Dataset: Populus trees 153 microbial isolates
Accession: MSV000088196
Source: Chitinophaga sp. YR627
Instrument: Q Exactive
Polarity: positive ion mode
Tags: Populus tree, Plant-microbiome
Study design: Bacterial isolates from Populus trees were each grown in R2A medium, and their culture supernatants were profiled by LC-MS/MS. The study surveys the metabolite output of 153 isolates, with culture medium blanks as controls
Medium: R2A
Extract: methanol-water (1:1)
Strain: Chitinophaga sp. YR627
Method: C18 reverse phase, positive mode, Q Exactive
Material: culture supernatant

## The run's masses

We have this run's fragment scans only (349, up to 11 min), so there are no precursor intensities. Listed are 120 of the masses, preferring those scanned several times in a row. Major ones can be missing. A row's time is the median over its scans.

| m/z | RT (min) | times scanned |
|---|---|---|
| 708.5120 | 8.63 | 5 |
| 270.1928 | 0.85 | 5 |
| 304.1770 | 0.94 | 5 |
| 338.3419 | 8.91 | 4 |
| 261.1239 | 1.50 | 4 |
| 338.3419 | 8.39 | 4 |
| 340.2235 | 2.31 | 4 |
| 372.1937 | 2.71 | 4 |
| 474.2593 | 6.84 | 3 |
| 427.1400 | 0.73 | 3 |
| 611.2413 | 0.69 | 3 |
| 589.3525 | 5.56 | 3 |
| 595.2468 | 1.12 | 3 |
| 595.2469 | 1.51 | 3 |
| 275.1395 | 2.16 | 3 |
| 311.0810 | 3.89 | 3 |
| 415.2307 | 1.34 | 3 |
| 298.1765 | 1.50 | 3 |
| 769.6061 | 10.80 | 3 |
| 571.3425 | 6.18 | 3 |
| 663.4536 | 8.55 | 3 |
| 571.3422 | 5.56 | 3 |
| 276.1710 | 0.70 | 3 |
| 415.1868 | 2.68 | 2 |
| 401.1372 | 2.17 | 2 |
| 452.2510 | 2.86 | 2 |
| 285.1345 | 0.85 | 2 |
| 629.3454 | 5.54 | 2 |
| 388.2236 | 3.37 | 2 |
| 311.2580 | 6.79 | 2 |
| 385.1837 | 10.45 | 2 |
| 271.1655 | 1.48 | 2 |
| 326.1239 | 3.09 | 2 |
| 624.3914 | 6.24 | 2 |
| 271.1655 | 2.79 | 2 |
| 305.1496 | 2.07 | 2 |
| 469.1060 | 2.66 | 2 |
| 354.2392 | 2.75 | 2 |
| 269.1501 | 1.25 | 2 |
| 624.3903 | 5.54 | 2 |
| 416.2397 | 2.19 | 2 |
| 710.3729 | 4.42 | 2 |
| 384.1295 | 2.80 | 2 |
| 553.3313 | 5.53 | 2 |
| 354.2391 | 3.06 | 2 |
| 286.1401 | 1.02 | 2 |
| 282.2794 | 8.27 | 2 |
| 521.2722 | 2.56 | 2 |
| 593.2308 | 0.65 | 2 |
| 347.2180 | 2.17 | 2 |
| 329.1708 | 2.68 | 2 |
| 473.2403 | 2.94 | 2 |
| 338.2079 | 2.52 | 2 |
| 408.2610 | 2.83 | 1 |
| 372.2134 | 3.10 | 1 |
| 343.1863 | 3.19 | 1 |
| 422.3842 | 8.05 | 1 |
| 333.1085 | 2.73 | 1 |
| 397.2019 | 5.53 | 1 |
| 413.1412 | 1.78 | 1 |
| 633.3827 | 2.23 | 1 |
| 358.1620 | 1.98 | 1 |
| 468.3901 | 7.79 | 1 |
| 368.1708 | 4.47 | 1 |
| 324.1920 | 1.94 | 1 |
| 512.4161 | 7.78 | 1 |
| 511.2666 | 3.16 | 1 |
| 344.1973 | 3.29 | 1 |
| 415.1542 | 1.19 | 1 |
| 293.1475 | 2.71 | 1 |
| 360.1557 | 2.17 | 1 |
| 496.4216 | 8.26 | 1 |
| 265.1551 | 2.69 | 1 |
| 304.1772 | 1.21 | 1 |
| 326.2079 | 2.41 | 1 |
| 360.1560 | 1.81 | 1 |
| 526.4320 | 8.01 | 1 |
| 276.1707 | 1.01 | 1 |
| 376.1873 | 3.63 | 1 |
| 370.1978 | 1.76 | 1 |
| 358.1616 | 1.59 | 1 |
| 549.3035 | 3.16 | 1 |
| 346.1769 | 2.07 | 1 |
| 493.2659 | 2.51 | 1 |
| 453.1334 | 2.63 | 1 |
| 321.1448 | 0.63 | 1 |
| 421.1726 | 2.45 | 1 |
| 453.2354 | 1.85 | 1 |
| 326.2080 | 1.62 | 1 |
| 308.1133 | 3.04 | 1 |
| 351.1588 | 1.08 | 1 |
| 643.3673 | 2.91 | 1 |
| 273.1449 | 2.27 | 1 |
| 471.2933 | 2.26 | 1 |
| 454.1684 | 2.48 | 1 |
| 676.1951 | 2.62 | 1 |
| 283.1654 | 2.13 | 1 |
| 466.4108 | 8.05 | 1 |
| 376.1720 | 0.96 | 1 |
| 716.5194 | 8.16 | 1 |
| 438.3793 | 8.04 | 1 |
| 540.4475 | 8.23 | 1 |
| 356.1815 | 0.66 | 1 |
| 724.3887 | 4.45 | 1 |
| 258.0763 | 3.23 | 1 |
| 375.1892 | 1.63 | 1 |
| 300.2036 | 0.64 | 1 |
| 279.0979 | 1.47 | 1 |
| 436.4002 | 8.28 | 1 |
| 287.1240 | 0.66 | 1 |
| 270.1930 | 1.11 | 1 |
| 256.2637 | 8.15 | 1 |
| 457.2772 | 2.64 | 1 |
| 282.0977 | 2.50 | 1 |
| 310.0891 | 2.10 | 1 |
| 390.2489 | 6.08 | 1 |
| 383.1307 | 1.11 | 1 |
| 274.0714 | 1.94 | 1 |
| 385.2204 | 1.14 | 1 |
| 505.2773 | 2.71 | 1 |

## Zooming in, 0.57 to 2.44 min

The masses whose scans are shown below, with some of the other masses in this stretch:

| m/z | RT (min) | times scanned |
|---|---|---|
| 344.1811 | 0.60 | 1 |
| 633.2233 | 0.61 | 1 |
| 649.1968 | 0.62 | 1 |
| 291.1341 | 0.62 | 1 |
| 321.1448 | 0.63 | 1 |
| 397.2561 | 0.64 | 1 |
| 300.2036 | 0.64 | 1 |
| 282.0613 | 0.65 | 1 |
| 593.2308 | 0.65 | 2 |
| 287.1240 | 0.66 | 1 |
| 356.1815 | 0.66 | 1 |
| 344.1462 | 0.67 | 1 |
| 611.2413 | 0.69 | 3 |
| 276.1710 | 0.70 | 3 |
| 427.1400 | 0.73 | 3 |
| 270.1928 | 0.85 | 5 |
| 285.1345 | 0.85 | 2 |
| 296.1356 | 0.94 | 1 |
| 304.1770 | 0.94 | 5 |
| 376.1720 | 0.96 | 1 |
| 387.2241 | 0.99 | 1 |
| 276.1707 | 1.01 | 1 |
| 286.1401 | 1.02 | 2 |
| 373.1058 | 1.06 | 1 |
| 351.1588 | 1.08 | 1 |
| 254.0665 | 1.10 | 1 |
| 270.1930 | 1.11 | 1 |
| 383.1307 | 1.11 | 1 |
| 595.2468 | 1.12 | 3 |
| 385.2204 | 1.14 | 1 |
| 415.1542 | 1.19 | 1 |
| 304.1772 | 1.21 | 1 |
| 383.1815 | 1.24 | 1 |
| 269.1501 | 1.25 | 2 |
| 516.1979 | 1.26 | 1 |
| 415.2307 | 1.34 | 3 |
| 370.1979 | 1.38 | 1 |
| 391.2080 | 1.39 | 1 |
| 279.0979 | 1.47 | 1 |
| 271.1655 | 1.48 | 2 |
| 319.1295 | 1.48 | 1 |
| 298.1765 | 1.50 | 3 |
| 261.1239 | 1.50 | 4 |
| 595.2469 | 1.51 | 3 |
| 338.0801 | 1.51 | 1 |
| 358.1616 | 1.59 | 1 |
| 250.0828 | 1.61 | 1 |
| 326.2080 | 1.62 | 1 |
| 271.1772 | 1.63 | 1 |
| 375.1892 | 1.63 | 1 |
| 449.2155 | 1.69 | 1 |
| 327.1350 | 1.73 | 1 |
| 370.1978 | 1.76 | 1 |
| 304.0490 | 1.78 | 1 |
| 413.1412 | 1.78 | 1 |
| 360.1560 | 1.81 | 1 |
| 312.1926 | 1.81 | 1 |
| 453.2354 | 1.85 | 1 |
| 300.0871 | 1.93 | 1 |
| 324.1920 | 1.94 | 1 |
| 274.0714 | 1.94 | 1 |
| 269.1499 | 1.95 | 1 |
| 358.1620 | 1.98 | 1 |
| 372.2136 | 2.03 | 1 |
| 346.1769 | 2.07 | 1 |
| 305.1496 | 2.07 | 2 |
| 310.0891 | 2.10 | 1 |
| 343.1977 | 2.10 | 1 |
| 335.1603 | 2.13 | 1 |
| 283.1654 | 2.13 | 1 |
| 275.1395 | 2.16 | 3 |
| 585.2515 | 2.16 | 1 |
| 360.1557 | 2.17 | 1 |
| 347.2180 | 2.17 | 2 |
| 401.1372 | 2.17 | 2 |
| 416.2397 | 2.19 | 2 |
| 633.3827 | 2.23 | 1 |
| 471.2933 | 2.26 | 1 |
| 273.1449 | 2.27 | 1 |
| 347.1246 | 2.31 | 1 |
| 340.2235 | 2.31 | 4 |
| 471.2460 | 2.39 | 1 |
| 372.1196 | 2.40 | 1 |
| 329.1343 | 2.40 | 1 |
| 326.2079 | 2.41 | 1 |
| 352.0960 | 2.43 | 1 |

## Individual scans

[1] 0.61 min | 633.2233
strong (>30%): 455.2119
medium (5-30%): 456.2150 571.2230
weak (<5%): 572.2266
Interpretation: Candidate ion formulas, none certain: C29H37N4O10S+ 0.23.

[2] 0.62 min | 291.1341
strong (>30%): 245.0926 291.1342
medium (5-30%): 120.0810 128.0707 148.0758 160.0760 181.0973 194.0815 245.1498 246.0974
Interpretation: C15H19N2O4+; most likely C15H18N2O4 as [M+H]+. No structure assigned.
Ranked candidates for C15H18N2O4 [M+H]+: 2-(butanoylamino)-3-(5-hydroxy-1H-indol-3-yl)propanoic acid, CCCC(=O)NC(Cc1c[nH]c2ccc(O)cc12)C(=O)O, p=43% | other, p=57%
Annotated peaks: 120.0810 C8H10N+ | 128.0707 C6H10NO2+ | 148.0758 C9H10NO+ | 160.0760 C10H10NO+ | 181.0973 C9H13N2O2+ | 194.0815 C10H12NO3+ (C5H7NO lost) | 245.0926 C13H13N2O3+ (C2H6O lost) | 291.1342 precursor

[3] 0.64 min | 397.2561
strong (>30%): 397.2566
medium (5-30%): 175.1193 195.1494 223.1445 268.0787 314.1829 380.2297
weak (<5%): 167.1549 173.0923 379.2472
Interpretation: Ion formula probably C18H33N6O4+.
Annotated peaks: 167.1549 C10H19N2+ | 173.0923 C7H13N2O3+ | 175.1193 C6H15N4O2+ | 195.1494 C11H19N2O+ | 223.1445 C12H19N2O2+ | 314.1829 C13H24N5O4+ (C5H9N lost) | 380.2297 C18H30N5O4+ (NH3 lost) | 397.2566 precursor

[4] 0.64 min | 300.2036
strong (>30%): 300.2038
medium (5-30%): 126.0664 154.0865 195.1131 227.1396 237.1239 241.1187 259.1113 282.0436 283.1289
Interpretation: Small ions: 126.0664 C5H8N3O+.

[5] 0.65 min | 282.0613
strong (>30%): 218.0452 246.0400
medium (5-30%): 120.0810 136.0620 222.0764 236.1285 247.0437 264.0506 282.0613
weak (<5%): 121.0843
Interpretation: C12H12NO7+; most likely C12H11NO7 as [M+H]+. No structure assigned.
Annotated peaks: 120.0810 C8H10N+ | 218.0452 C11H8NO4+ (CH2O2 + H2O lost) | 246.0400 C12H8NO5+ (2 H2O lost) | 264.0506 C12H10NO6+ (H2O lost) | 282.0613 precursor

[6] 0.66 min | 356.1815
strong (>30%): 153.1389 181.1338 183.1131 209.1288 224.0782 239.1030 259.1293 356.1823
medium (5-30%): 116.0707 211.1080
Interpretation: C16H26N3O6+; most likely C16H25N3O6 as [M+H]+. No structure assigned.
Annotated peaks: 116.0707 C5H10NO2+ | 153.1389 C9H17N2+ | 181.1338 C10H17N2O+ | 183.1131 C9H15N2O2+ | 209.1288 C11H17N2O2+ | 211.1080 C10H15N2O3+ | 239.1030 C11H15N2O4+ | 259.1293 C11H19N2O5+ (C5H7NO lost) | 356.1823 precursor

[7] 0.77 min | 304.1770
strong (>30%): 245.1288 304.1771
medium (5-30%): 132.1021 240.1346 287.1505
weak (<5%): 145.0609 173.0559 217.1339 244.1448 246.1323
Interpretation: Tentatively N=C(N)NCCCC1NC(=O)C(Cc2ccccc2)NC1=O or a related isomer (C15H21N5O2, [M+H]+). Class: Carboxylic acids and derivatives.
Annotated peaks: 132.1021 C6H14NO2+ | 217.1339 C13H17N2O+ (C2H5N3O lost) | 244.1448 C14H18N3O+ (CH4N2O lost) | 245.1288 C14H17N2O2+ (CH5N3 lost) | 287.1505 C15H19N4O2+ (NH3 lost) | 304.1771 precursor

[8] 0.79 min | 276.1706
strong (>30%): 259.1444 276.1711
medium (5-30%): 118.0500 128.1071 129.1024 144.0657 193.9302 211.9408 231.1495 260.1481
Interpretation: Ion formula probably C15H22N3O2+.
Ranked candidates for C15H21N3O2 [M+H]+: 3-(4-aminobutyl)-6-benzylpiperazine-2,5-dione, NCCCCC1NC(=O)C(Cc2ccccc2)NC1=O, p=28% | other, p=72%
Annotated peaks: 128.1071 C7H14NO+ | 129.1024 C6H13N2O+ | 231.1495 C14H19N2O+ (CH3NO lost) | 259.1444 C15H19N2O2+ (NH3 lost) | 276.1711 precursor

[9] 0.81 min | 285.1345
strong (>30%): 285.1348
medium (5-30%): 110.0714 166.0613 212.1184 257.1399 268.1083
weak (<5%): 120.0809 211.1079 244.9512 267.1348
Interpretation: Tentatively CYCLO(-HIS-PHE), O=C1NC(Cc2cnc[nH]2)C(=O)NC1Cc1ccccc1 or a related isomer (C15H16N4O2, [M+H]+). Class: Carboxylic acids and derivatives.
Annotated peaks: 110.0714 C5H8N3+ | 120.0809 C8H10N+ | 166.0613 C7H8N3O2+ | 212.1184 C13H14N3+ (C2H3NO2 lost) | 257.1399 C14H17N4O+ (CO lost) | 268.1083 C15H14N3O2+ (NH3 lost) | 285.1348 precursor

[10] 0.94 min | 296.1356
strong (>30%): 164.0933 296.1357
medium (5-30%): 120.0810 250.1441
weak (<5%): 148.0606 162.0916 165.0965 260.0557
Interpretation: C12H18N5O4+; most likely C12H17N5O4 as [M+H]+. No structure assigned. Class: Purine nucleosides.
Ranked candidates for C12H17N5O4 [M+H]+: N6,N6-Dimethyladenosine, CN(C)c1ncnc2c1ncn2C1OC(CO)C(O)C1O, p=16% | n6-ethyladenosine, CCNc1ncnc2c1ncn2C1OC(CO)C(O)C1O, p=3% | other, p=81%
Annotated peaks: 120.0810 C8H10N+ | 164.0933 C7H10N5+ | 296.1357 precursor

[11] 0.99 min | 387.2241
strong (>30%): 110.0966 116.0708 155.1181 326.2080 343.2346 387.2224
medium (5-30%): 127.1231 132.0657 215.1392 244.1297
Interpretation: C17H31N4O6+; most likely C17H30N4O6 as [M+H]+. No structure assigned. This scan alone may not settle the call.
Annotated peaks: 110.0966 C7H12N+ | 116.0708 C5H10NO2+ | 127.1231 C7H15N2+ | 132.0657 C5H10NO3+ | 155.1181 C8H15N2O+ | 215.1392 C10H19N2O3+ | 244.1297 C10H18N3O4+ | 326.2080 C16H28N3O4+ (CH3NO2 lost) | 343.2346 C16H31N4O4+ (CO2 lost) | 387.2224 precursor

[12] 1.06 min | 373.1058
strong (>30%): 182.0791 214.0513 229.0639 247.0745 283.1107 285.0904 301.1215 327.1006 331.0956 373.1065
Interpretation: Neutral losses: C2H2O to 331.0956, CH2O2 to 327.1006. Candidate ion formulas, none certain: C15H21N2O7S+ 0.47.

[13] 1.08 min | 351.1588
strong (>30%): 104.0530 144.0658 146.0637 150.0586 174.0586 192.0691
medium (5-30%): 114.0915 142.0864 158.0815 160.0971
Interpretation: Candidate ion formulas, none certain: C14H27N2O6S+ 0.53. The first would be C14H26N2O6S as [M+H]+. Assuming C14H27N2O6S+: fragments: 192.0691 C7H14NO3S+, 174.0586 C7H12NO2S+, 160.0971 C7H14NO3+, 158.0815 C7H12NO3+, 150.0586 C5H12NO2S+, 146.0637 C6H12NOS+, 144.0658 C6H10NO3+, 142.0864 C7H12NO2+, 114.0915 C6H12NO+, 104.0530 C4H10NS+.

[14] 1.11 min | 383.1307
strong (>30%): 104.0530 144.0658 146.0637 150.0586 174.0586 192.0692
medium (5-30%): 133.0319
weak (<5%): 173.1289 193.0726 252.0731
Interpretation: Small ions: 144.0658 C6H10NO3+. Candidate ion formulas, none certain: C14H27N2O6S2+ 0.23.

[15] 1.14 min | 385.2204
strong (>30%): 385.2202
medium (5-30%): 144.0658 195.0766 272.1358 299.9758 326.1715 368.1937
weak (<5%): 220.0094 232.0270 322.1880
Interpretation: Neutral losses: NH3 to 368.1937. Small ions: 144.0658 C6H10NO3+.

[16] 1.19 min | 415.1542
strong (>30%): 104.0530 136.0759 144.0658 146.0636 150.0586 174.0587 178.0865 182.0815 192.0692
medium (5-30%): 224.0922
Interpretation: Small ions: 144.0658 C6H10NO3+, 136.0759 C8H10NO+. Possible markers: 136.0759 (tyrosine immonium). Candidate ion formulas, none certain: C18H27N2O7S+ 0.10.

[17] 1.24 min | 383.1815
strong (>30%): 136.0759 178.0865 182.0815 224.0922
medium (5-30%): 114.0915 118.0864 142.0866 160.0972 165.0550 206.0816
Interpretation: Small ions: 160.0972 C7H14NO3+, 142.0866 C7H12NO2+, 136.0759 C8H10NO+, 118.0864 C5H12NO2+, 114.0915 C6H12NO+. Possible markers: 136.0759 (tyrosine immonium). Candidate ion formulas, none certain: C18H27N2O7+ 0.46.

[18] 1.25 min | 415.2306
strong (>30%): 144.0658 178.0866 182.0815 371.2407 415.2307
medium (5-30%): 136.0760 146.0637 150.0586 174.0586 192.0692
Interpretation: Neutral losses: CO2 to 371.2407. Small ions: 144.0658 C6H10NO3+, 136.0760 C8H10NO+. Possible markers: 136.0760 (tyrosine immonium).

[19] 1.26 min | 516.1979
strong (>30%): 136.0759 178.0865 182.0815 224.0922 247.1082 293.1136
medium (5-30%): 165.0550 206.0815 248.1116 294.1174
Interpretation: C25H30N3O9+; most likely C25H29N3O9 as [M+H]+. No structure assigned. Class: Carboxylic acids and derivatives.
Annotated peaks: 136.0759 C8H10NO+ | 165.0550 C9H9O3+ | 178.0865 C10H12NO2+ | 182.0815 C9H12NO3+ | 206.0815 C11H12NO3+ | 224.0922 C11H14NO4+ | 247.1082 C13H15N2O3+ | 293.1136 C14H17N2O5+

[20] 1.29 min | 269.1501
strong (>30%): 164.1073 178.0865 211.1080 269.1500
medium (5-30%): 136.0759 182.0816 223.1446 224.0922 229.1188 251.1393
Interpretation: Ion formula probably C13H21N2O4+.
Annotated peaks: 136.0759 C8H10NO+ | 164.1073 C10H14NO+ | 178.0865 C10H12NO2+ (C3H9NO2 lost) | 182.0816 C9H12NO3+ (C4H9NO lost) | 211.1080 C10H15N2O3+ (C3H6O lost) | 223.1446 C12H19N2O2+ (CH2O2 lost) | 224.0922 C11H14NO4+ (C2H7N lost) | 229.1188 C10H17N2O4+ (C3H4 lost) | 251.1393 C13H19N2O3+ (H2O lost) | 269.1500 precursor

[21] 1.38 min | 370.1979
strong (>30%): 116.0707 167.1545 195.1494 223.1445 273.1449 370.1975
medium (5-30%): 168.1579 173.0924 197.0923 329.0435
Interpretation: Ion formula probably C17H28N3O6+.
Annotated peaks: 116.0707 C5H10NO2+ | 167.1545 C10H19N2+ | 173.0924 C7H13N2O3+ | 195.1494 C11H19N2O+ | 197.0923 C9H13N2O3+ | 223.1445 C12H19N2O2+ | 273.1449 C12H21N2O5+ (C5H7NO lost) | 370.1975 precursor

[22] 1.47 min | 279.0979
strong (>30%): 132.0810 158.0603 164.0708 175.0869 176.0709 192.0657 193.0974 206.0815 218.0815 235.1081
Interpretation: C13H15N2O5+; most likely C13H14N2O5 as [M+H]+. No structure assigned.
Annotated peaks: 132.0810 C9H10N+ | 158.0603 C10H8NO+ | 164.0708 C9H10NO2+ | 175.0869 C10H11N2O+ | 176.0709 C10H10NO2+ | 192.0657 C10H10NO3+ (C3H5NO2 lost) | 193.0974 C10H13N2O2+ (C3H2O3 lost) | 206.0815 C11H12NO3+ (C2H3NO2 lost) | 218.0815 C12H12NO3+ (CH3NO2 lost) | 235.1081 C12H15N2O3+ (CO2 lost)

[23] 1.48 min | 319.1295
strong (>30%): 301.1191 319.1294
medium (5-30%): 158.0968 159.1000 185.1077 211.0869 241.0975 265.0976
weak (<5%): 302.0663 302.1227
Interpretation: Ion formula probably C16H19N2O5+.
Annotated peaks: 158.0968 C11H12N+ | 185.1077 C12H13N2+ | 211.0869 C13H11N2O+ | 241.0975 C14H13N2O2+ (C2H6O3 lost) | 265.0976 C16H13N2O2+ (3 H2O lost) | 301.1191 C16H17N2O4+ (H2O lost) | 319.1294 precursor

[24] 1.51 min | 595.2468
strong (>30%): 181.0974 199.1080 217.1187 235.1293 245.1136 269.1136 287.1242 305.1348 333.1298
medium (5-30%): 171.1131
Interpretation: Small ions: 171.1131 C8H15N2O2+. Candidate ion formulas, none certain: C32H39N2O7S+ 0.15.

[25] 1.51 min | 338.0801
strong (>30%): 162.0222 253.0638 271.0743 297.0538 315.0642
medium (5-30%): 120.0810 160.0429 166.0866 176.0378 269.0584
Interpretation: Small ions: 166.0866 C9H12NO2+, 120.0810 C8H10N+. Possible markers: 120.0810 (phenylalanine immonium).

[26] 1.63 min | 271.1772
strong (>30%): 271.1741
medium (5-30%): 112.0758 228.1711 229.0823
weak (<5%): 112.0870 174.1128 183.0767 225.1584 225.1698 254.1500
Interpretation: Neutral losses: NH3 to 254.1500, HNCO to 228.1711. Small ions: 174.1128 C8H16NO3+, 112.0870 C5H10N3+, 112.0758 C6H10NO+.

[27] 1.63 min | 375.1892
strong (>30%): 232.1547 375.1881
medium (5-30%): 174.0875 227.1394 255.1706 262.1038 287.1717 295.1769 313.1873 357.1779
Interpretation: Ion formula probably C15H27N4O7+. This scan alone may not settle the call.
Annotated peaks: 174.0875 C6H12N3O3+ | 227.1394 C11H19N2O3+ | 232.1547 C11H22NO4+ | 255.1706 C13H23N2O3+ | 262.1038 C9H16N3O6+ | 287.1717 C12H23N4O4+ (C3H4O3 lost) | 295.1769 C14H23N4O3+ (CH4O4 lost) | 313.1873 C14H25N4O4+ (CH2O3 lost) | 357.1779 C15H25N4O6+ (H2O lost) | 375.1881 precursor

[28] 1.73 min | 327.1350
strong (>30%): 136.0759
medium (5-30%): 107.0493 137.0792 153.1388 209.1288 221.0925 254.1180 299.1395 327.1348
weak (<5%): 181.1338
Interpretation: Tentatively O=C1NC(Cc2ccc(O)cc2)C(=O)NC1Cc1ccc(O)cc1 or a related isomer (C18H18N2O4, [M+H]+).
Annotated peaks: 107.0493 C7H7O+ | 136.0759 C8H10NO+ | 221.0925 C11H13N2O3+ | 254.1180 C16H16NO2+ (C2H3NO2 lost) | 299.1395 C17H19N2O3+ (CO lost) | 327.1348 precursor

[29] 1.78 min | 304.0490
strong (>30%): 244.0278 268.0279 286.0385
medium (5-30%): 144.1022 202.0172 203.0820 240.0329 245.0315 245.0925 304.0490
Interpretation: C11H14NO7S+; most likely C11H13NO7S as [M+H]+. No structure assigned.
Annotated peaks: 202.0172 C7H8NO4S+ | 240.0329 C10H10NO4S+ (CH2O2 + H2O lost) | 244.0278 C9H10NO5S+ (C2H4O2 lost) | 268.0279 C11H10NO5S+ (2 H2O lost) | 286.0385 C11H12NO6S+ (H2O lost) | 304.0490 precursor

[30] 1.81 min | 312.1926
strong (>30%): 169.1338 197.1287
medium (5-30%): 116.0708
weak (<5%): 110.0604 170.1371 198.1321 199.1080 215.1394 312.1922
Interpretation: Tentatively Pro-Val-Pro, CC(C)C(NC(=O)C1CCCN1)C(=O)N1CCCC1C(=O)O or a related isomer (C15H25N3O4, [M+H]+). Class: Carboxylic acids and derivatives.
Ranked candidates for C15H25N3O4 [M+H]+: Pro-Val-Pro, CC(C)C(NC(=O)C1CCCN1)C(=O)N1CCCC1C(=O)O, p=30% | Val-pro-pro, CC(C)C(N)C(=O)N1CCCC1C(=O)N1CCCC1C(=O)O, p=11% | other, p=59%
Annotated peaks: 116.0708 C5H10NO2+ | 169.1338 C9H17N2O+ | 197.1287 C10H17N2O2+ | 312.1922 precursor

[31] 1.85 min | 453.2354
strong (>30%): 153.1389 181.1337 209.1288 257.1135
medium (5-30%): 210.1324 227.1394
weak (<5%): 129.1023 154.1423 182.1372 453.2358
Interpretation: C21H33N4O7+; most likely C21H32N4O7 as [M+H]+. No structure assigned.
Annotated peaks: 153.1389 C9H17N2+ | 181.1337 C10H17N2O+ | 209.1288 C11H17N2O2+ | 227.1394 C11H19N2O3+ | 257.1135 C11H17N2O5+ | 453.2358 precursor

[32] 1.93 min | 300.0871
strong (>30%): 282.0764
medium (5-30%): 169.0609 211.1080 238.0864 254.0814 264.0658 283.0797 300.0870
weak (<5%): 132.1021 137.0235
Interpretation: Ion formula probably C16H14NO5+.
Annotated peaks: 238.0864 C15H12NO2+ (CH2O3 lost) | 254.0814 C15H12NO3+ (CH2O2 lost) | 264.0658 C16H10NO3+ (2 H2O lost) | 282.0764 C16H12NO4+ (H2O lost) | 300.0870 precursor

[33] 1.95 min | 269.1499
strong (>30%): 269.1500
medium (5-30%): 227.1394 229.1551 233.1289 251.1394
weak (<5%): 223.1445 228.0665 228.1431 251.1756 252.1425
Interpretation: C13H21N2O4+; most likely C13H20N2O4 as [M+H]+. No structure assigned.
Ranked candidates for C13H20N2O4 [M+H]+: Cladosin F, CC(C)=C1NC(=O)C(C(=N)CC(O)CC(C)O)=C1O, p=17% | CC(=O)NC(CCCCNCc1ccco1)C(=O)O, p=5% | Cc1ncc(CO)c(CNC(C(=O)O)C(C)C)c1O, p=4% | other, p=74%
Annotated peaks: 223.1445 C12H19N2O2+ (CH2O2 lost) | 227.1394 C11H19N2O3+ (C2H2O lost) | 233.1289 C13H17N2O2+ (2 H2O lost) | 251.1394 C13H19N2O3+ (H2O lost) | 269.1500 precursor

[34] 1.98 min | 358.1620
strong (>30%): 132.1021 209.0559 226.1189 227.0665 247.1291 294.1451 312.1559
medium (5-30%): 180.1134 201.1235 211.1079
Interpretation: C15H24N3O7+; most likely C15H23N3O7 as [M+H]+. No structure assigned.
Annotated peaks: 132.1021 C6H14NO2+ | 180.1134 C9H14N3O+ | 201.1235 C9H17N2O3+ | 209.0559 C9H9N2O4+ | 211.1079 C10H15N2O3+ | 226.1189 C10H16N3O3+ | 227.0665 C9H11N2O5+ | 247.1291 C10H19N2O5+ | 294.1451 C14H20N3O4+ (CH2O2 + H2O lost) | 312.1559 C14H22N3O5+ (CH2O2 lost)

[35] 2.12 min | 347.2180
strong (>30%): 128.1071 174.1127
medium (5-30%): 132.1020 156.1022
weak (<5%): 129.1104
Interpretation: Ion formula C16H31N2O6+; adduct and structure open. Class: Carboxylic acids and derivatives.
Annotated peaks: 128.1071 C7H14NO+ | 132.1020 C6H14NO2+ | 156.1022 C8H14NO2+ | 174.1127 C8H16NO3+

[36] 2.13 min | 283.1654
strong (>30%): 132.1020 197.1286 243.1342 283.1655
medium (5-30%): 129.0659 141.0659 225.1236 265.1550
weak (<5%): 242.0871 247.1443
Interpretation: Ion formula probably C14H23N2O4+.
Annotated peaks: 129.0659 C5H9N2O2+ | 132.1020 C6H14NO2+ | 141.0659 C6H9N2O2+ | 197.1286 C10H17N2O2+ (C4H6O2 lost) | 225.1236 C11H17N2O3+ (C3H6O lost) | 243.1342 C11H19N2O4+ (C3H4 lost) | 247.1443 C14H19N2O2+ (2 H2O lost) | 265.1550 C14H21N2O3+ (H2O lost) | 283.1655 precursor

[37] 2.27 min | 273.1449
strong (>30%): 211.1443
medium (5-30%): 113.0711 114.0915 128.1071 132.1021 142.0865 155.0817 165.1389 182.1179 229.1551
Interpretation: C12H21N2O5+; most likely C12H20N2O5 as [M+H]+. No structure assigned. Class: Carboxylic acids and derivatives.
Annotated peaks: 113.0711 C5H9N2O+ | 114.0915 C6H12NO+ | 128.1071 C7H14NO+ | 132.1021 C6H14NO2+ | 142.0865 C7H12NO2+ | 155.0817 C7H11N2O2+ | 165.1389 C10H17N2+ | 182.1179 C10H16NO2+ (C2H5NO3 lost) | 211.1443 C11H19N2O2+ (CH2O3 lost) | 229.1551 C11H21N2O3+ (CO2 lost)

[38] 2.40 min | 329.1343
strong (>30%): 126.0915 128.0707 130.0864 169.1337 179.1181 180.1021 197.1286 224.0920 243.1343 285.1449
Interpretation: C14H21N2O7+; most likely C14H20N2O7 as [M+H]+. No structure assigned. Class: Carboxylic acids and derivatives.
Annotated peaks: 126.0915 C7H12NO+ | 128.0707 C6H10NO2+ | 130.0864 C6H12NO2+ | 169.1337 C9H17N2O+ | 179.1181 C10H15N2O+ | 180.1021 C10H14NO2+ | 197.1286 C10H17N2O2+ | 224.0920 C11H14NO4+ | 243.1343 C11H19N2O4+ (C3H2O3 lost) | 285.1449 C13H21N2O5+ (CO2 lost)

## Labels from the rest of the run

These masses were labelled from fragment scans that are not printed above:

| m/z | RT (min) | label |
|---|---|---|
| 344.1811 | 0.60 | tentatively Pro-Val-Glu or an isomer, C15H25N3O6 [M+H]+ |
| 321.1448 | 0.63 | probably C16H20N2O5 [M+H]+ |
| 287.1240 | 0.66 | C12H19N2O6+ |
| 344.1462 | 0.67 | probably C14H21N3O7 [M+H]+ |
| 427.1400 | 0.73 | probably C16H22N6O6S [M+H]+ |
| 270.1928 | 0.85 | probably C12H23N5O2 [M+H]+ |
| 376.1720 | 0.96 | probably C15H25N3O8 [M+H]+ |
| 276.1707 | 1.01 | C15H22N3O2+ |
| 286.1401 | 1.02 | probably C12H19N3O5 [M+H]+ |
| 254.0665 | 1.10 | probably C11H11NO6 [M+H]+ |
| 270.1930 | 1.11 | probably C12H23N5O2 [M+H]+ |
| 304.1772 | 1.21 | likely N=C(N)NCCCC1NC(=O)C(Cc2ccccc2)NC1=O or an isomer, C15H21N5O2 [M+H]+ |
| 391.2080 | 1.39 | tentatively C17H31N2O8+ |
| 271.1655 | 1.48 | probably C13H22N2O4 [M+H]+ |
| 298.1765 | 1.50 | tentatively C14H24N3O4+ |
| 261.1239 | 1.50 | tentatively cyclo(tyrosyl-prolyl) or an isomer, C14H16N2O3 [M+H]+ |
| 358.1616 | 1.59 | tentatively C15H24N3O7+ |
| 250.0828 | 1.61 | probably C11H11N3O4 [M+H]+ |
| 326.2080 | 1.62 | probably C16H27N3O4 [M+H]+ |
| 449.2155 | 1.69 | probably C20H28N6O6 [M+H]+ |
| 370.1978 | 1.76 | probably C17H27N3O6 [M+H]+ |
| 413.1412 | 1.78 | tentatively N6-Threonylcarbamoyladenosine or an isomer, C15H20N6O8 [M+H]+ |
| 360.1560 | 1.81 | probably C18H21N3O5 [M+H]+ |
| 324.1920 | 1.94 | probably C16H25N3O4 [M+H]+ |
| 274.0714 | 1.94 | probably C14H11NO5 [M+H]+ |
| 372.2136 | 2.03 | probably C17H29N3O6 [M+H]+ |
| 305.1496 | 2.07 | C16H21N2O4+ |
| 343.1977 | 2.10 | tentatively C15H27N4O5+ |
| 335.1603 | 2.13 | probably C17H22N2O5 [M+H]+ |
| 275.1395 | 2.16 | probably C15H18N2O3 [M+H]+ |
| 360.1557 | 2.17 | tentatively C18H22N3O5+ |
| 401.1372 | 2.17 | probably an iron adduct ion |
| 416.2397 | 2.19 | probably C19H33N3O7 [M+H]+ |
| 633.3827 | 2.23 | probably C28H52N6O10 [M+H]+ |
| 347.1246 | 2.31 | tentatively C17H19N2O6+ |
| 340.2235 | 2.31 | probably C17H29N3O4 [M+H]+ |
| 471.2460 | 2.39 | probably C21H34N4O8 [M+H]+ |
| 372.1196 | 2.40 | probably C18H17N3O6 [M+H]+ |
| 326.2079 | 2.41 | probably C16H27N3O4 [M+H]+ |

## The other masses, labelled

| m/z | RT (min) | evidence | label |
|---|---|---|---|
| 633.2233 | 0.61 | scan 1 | no label |
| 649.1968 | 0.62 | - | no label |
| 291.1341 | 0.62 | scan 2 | probably C15H18N2O4 [M+H]+ |
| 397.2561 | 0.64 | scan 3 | tentatively C18H33N6O4+ |
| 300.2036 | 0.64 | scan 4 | no label |
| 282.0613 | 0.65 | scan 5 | probably C12H11NO7 [M+H]+ |
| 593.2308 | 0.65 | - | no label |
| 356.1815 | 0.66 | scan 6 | probably C16H25N3O6 [M+H]+ |
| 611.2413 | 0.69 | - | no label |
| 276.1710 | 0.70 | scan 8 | tentatively C15H22N3O2+ |
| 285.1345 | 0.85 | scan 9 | tentatively CYCLO(-HIS-PHE) or an isomer, C15H16N4O2 [M+H]+ |
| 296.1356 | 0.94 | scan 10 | probably C12H17N5O4 [M+H]+ |
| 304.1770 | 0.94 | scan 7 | tentatively N=C(N)NCCCC1NC(=O)C(Cc2ccccc2)NC1=O or an isomer, C15H21N5O2 [M+H]+ |
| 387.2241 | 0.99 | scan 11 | probably C17H30N4O6 [M+H]+ |
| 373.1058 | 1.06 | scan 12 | no label |
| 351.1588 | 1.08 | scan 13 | no label |
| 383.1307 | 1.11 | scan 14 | no label |
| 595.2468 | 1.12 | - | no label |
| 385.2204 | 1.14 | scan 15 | no label |
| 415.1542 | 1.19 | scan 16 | no label |
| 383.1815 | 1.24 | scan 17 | no label |
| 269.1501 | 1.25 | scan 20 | tentatively C13H21N2O4+ |
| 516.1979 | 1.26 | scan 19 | probably C25H29N3O9 [M+H]+ |
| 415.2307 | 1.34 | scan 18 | no label |
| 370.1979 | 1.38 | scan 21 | tentatively C17H28N3O6+ |
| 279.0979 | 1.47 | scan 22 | probably C13H14N2O5 [M+H]+ |
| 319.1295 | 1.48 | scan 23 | tentatively C16H19N2O5+ |
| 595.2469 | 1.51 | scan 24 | no label |
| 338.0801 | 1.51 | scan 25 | no label |
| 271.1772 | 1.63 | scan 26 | no label |
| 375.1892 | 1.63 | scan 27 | tentatively C15H27N4O7+ |
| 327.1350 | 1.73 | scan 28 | tentatively O=C1NC(Cc2ccc(O)cc2)C(=O)NC1Cc1ccc(O)cc1 or an isomer, C18H18N2O4 [M+H]+ |
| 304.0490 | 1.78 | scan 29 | probably C11H13NO7S [M+H]+ |
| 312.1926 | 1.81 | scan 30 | tentatively Pro-Val-Pro or an isomer, C15H25N3O4 [M+H]+ |
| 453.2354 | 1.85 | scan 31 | probably C21H32N4O7 [M+H]+ |
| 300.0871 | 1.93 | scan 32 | tentatively C16H14NO5+ |
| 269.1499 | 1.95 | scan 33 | probably C13H20N2O4 [M+H]+ |
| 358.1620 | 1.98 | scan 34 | probably C15H23N3O7 [M+H]+ |
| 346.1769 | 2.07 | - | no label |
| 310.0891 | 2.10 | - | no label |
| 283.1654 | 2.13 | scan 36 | tentatively C14H23N2O4+ |
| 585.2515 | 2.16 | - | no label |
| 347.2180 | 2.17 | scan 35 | C16H31N2O6+ |
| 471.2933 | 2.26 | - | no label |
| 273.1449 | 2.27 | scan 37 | probably C12H20N2O5 [M+H]+ |
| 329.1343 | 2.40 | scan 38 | probably C14H20N2O7 [M+H]+ |
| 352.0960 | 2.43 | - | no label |